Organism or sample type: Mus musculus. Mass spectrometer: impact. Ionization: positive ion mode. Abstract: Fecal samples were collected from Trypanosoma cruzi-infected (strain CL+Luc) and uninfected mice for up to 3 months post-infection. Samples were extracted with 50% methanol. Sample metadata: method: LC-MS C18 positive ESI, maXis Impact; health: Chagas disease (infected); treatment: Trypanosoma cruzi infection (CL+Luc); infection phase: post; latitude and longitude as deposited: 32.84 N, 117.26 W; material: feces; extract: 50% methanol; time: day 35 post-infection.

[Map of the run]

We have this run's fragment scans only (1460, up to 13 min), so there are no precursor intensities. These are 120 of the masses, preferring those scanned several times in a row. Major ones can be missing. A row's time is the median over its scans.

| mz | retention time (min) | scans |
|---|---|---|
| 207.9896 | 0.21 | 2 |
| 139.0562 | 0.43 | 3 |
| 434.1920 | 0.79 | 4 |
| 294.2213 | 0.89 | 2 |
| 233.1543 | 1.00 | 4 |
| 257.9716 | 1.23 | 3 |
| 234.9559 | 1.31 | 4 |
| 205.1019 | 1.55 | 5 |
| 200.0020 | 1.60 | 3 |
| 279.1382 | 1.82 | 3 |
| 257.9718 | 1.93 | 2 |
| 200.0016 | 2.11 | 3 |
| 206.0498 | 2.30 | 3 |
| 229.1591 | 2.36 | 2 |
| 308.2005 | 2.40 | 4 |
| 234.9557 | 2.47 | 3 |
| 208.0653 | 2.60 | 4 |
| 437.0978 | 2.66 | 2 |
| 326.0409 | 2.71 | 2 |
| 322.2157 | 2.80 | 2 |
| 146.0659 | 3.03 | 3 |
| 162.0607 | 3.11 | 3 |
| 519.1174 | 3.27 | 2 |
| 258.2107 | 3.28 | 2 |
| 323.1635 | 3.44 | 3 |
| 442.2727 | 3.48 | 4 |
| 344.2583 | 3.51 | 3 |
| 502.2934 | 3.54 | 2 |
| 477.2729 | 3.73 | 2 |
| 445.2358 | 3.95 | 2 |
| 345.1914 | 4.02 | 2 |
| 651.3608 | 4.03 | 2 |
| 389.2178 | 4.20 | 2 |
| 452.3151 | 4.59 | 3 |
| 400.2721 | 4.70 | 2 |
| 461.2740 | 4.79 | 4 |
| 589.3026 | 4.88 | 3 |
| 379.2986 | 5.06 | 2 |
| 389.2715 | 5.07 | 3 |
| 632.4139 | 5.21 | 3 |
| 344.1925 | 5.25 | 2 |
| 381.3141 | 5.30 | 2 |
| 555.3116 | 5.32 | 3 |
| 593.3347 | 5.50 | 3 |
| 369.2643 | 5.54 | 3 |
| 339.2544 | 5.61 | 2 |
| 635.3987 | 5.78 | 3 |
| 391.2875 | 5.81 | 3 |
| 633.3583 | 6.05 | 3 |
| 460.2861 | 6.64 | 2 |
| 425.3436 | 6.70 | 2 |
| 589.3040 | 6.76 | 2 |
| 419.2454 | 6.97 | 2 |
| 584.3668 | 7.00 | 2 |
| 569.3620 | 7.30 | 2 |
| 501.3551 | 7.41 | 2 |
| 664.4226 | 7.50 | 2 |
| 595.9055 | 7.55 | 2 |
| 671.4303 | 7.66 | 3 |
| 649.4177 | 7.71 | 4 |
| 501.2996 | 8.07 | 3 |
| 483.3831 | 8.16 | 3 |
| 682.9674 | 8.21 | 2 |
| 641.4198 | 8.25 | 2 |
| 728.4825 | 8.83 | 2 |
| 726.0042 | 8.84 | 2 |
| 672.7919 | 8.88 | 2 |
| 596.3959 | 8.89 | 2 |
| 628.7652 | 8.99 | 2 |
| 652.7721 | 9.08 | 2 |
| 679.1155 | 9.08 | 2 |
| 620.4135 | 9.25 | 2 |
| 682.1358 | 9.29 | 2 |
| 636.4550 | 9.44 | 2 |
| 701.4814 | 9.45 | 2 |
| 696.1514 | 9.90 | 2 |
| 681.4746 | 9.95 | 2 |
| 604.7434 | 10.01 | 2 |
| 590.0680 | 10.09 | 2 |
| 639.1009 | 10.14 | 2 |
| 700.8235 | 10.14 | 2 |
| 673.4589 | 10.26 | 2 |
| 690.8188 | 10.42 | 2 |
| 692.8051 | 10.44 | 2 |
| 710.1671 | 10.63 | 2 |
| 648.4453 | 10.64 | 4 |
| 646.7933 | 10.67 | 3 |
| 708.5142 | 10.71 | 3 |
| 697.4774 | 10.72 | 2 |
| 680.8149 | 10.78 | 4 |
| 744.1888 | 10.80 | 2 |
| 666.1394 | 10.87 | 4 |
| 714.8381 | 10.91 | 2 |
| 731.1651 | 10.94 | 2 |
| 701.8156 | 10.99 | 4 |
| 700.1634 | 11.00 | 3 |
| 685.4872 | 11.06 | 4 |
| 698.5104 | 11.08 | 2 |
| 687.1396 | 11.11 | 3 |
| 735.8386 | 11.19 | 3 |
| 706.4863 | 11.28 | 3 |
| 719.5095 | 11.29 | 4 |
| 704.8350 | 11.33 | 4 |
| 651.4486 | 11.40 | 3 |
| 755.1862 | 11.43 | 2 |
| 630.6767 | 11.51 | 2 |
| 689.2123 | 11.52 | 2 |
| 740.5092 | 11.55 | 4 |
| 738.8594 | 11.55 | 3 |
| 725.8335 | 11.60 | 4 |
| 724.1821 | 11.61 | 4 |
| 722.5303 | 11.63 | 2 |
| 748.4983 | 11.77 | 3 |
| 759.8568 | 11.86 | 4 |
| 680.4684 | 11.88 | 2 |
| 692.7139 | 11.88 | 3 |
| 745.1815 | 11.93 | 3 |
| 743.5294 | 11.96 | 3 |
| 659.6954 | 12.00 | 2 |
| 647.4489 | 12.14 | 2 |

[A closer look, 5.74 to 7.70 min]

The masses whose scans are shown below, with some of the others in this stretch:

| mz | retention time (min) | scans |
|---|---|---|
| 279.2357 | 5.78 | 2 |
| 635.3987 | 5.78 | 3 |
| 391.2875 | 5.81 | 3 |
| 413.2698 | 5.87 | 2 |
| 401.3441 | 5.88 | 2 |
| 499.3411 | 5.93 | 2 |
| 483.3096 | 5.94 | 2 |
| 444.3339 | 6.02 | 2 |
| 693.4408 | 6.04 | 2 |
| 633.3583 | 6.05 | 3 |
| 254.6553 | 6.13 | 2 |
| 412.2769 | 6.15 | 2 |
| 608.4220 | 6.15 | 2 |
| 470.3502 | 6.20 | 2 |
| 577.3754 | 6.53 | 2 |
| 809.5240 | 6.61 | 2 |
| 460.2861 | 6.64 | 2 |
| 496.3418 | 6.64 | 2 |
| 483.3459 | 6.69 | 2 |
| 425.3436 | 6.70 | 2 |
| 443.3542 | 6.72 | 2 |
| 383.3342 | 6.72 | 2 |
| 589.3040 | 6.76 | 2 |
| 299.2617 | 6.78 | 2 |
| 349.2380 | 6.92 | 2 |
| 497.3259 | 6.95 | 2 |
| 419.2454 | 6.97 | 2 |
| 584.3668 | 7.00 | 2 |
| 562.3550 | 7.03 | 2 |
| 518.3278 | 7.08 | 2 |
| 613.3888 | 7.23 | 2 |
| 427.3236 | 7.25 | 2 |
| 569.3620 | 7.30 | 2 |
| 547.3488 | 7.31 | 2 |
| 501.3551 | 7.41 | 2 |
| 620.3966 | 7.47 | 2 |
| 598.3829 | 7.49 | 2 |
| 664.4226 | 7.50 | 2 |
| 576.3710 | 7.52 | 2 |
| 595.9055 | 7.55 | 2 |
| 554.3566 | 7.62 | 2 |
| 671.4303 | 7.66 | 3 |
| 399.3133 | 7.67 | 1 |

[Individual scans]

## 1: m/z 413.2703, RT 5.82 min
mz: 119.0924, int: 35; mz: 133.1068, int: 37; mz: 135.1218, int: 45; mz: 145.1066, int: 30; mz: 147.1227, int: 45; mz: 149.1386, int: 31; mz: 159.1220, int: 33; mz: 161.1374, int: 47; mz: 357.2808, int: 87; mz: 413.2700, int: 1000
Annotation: Likely formula C24H38O4 ([M+Na]+, ion C24H38NaO4+).

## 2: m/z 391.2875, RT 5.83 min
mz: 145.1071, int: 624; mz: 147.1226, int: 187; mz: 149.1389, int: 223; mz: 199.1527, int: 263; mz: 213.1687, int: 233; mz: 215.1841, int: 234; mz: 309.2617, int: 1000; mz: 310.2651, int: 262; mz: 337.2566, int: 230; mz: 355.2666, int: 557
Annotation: Appears at about the same time as scan 1, and together they fit one molecule, C24H38O4, as [M+Na]+ there and [M+H]+ here. That would make the ion C24H39O4+.

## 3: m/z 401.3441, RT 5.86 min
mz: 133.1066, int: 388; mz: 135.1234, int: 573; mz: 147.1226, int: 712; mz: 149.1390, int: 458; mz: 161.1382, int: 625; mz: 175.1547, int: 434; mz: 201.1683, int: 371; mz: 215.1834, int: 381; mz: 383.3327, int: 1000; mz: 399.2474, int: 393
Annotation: Precursor loses H2O to 383.3327. Ion formula C27H45O2+; adduct and structure open. Some main peaks are unassigned, so the spectrum may be mixed.

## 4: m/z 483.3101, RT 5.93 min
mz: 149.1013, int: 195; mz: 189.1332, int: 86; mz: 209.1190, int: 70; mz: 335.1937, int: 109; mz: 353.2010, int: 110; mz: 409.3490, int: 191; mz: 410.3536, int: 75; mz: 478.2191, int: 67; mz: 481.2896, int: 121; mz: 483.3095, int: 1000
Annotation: No confident formula. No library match.

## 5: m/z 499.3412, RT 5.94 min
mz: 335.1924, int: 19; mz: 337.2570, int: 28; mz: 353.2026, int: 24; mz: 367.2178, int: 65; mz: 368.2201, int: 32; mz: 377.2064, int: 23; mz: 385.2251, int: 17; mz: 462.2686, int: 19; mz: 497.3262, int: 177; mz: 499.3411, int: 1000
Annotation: Tentative composition C29H48NaO5+. A better scan would help confirm this.

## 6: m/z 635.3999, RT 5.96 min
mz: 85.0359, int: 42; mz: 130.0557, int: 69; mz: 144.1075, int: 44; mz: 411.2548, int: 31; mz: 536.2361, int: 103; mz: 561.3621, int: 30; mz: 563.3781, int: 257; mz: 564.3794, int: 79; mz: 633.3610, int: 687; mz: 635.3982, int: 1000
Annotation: Tentative composition C30H60NaO12+. Another ion of the same compound would help confirm this.

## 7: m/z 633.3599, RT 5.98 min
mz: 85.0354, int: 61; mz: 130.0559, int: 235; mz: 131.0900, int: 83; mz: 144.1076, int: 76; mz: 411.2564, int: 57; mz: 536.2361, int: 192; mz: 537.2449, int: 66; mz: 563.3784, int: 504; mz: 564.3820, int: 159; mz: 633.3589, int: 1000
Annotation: No confident formula. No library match.

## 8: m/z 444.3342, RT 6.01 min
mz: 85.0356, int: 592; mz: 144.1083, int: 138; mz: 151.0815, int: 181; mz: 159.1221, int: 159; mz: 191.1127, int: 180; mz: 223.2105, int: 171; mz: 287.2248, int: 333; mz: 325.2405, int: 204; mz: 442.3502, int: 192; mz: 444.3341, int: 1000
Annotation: Tentative composition C24H46NO6+.

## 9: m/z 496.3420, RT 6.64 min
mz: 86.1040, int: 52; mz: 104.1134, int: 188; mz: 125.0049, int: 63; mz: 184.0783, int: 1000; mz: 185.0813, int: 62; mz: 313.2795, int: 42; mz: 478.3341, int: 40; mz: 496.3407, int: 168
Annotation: Ion formula C24H51NO7P+; adduct and structure open. Likely class: Glycerophospholipids.

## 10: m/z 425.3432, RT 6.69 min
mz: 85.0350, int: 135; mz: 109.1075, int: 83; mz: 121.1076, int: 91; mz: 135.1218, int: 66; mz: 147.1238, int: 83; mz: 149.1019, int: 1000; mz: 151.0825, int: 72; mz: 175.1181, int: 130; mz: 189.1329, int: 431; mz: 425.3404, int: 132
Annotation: Tentative composition C29H45O2+. Some main peaks are unassigned, so the spectrum may be mixed.

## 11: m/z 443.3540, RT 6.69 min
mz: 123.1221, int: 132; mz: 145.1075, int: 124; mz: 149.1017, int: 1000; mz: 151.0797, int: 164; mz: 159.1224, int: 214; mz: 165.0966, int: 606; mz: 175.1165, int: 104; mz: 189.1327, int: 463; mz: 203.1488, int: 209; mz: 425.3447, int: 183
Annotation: Precursor loses H2O to 425.3447. Ion formula C29H47O3+; adduct and structure open. A better scan would help confirm this. Some main peaks are unassigned, so the spectrum may be mixed.

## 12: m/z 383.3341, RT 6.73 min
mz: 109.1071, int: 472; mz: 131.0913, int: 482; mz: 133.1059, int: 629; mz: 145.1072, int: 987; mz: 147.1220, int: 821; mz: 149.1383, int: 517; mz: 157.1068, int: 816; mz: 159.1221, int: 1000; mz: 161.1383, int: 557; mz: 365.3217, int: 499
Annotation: Precursor loses H2O to 365.3217. Ion formula C27H43O+; adduct and structure open. Some main peaks are unassigned, so the spectrum may be mixed.

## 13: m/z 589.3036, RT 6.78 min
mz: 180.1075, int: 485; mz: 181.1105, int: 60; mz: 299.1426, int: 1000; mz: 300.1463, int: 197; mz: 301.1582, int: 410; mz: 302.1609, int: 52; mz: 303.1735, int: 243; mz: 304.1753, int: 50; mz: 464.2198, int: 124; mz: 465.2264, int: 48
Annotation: Tentatively C=CC1=C(C)C(Cc2[nH]c(Cc3[nH]c(C=C4NC(=O)C(C)=C4CC)c(C)c3CCC(=O)O)c(CCC(=O)O)c2C)NC1=O or a related isomer (C33H40N4O6, [M+H]+). Likely class: Tetrapyrroles and derivatives.

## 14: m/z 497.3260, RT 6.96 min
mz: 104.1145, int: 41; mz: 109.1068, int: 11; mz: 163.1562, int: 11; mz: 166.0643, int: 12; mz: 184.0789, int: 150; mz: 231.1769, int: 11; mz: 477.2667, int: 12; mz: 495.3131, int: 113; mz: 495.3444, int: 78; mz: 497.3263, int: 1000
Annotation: Tentative composition C29H46NaO5+. A better scan would help confirm this.

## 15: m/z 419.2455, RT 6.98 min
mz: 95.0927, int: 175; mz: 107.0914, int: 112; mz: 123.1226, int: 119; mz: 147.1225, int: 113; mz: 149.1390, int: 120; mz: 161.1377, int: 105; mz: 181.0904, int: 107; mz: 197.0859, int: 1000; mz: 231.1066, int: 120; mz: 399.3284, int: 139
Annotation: Tentative composition C24H35O6+. A better scan would help confirm this. Some main peaks are unassigned, so the spectrum may be mixed.

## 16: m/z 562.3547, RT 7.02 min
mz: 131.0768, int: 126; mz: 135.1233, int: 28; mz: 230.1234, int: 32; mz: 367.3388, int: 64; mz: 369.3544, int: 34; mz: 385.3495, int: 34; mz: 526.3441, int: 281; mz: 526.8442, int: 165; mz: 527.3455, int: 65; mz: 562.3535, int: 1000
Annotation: No confident formula. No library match.

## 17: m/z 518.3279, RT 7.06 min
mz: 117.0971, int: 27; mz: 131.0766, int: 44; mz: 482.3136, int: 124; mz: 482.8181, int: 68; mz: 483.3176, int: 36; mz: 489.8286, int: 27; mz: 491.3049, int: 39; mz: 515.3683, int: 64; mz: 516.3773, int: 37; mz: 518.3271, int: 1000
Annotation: Tentative composition C26H49NO7P+. A better scan would help confirm this.

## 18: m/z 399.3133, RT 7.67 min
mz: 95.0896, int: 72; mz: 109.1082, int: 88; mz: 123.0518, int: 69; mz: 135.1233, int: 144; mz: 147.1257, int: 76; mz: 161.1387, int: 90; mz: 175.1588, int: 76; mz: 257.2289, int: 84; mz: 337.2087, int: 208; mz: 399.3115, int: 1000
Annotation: Low-mass fragments fit 147.1257 C5H15N4O+. No confident formula. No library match.

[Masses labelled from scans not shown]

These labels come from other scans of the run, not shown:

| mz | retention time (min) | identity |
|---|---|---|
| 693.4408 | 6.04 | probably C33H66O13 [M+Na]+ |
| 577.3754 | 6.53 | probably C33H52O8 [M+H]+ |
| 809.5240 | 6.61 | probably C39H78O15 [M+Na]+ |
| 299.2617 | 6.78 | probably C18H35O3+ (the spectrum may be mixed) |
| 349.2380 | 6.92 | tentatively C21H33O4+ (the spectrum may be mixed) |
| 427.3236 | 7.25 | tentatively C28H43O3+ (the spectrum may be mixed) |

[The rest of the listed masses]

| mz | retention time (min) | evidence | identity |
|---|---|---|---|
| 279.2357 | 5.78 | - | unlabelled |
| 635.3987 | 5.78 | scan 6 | tentatively C30H60NaO12+ |
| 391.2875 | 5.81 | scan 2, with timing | probably [M+H]+ of the molecule that gives 413.2698 (C24H38O4) |
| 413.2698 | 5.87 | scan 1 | probably C24H38O4 [M+Na]+ |
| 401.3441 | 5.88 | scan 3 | probably C27H45O2+ (the spectrum may be mixed) |
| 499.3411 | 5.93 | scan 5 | tentatively C29H48NaO5+ |
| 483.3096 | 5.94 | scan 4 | unlabelled |
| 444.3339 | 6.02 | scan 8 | tentatively C24H46NO6+ |
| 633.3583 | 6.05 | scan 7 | unlabelled |
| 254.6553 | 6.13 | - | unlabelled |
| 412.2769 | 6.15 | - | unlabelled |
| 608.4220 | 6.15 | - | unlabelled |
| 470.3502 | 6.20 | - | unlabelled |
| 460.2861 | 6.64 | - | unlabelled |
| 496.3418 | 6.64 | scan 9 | C24H51NO7P+ |
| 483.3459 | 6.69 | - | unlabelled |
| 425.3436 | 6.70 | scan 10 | tentatively C29H45O2+ (the spectrum may be mixed) |
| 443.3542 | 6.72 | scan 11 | probably C29H47O3+ (the spectrum may be mixed) |
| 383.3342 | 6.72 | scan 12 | probably C27H43O+ (the spectrum may be mixed) |
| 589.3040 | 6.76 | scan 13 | tentatively C=CC1=C(C)C(Cc2[nH]c(Cc3[nH]c(C=C4NC(=O)C(C)=C4CC)c(C)c3CCC(=O)O)c(CCC(=O)O)c2C)NC1=O or an isomer, C33H40N4O6 [M+H]+ |
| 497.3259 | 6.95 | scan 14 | tentatively C29H46NaO5+ |
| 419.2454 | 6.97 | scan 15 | tentatively C24H35O6+ (the spectrum may be mixed) |
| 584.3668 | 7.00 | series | likely an ethoxylated polymer, one of a series with steps of C2H4O |
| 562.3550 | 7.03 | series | likely an ethoxylated polymer, one of a series with steps of C2H4O |
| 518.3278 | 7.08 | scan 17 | tentatively C26H49NO7P+, in a PEG-type series, so probably a contaminant |
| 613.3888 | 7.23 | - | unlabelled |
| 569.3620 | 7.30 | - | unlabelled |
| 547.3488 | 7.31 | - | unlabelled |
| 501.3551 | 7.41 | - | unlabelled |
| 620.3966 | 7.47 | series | likely an ethoxylated polymer, one of a series with steps of C2H4O |
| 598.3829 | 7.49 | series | likely an ethoxylated polymer, one of a series with steps of C2H4O |
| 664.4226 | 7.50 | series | likely an ethoxylated polymer, one of a series with steps of C2H4O |
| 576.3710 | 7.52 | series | likely an ethoxylated polymer, one of a series with steps of C2H4O |
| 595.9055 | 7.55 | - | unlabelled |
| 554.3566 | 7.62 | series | likely an ethoxylated polymer, one of a series with steps of C2H4O |
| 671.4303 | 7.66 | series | likely an ethoxylated polymer, one of a series with steps of C2H4O |
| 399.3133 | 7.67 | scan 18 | unlabelled |

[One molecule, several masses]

- At 5.87 min, 2 masses probably come from one molecule, C24H38O4: 413.2698 [M+Na]+ and 391.2875 [M+H]+.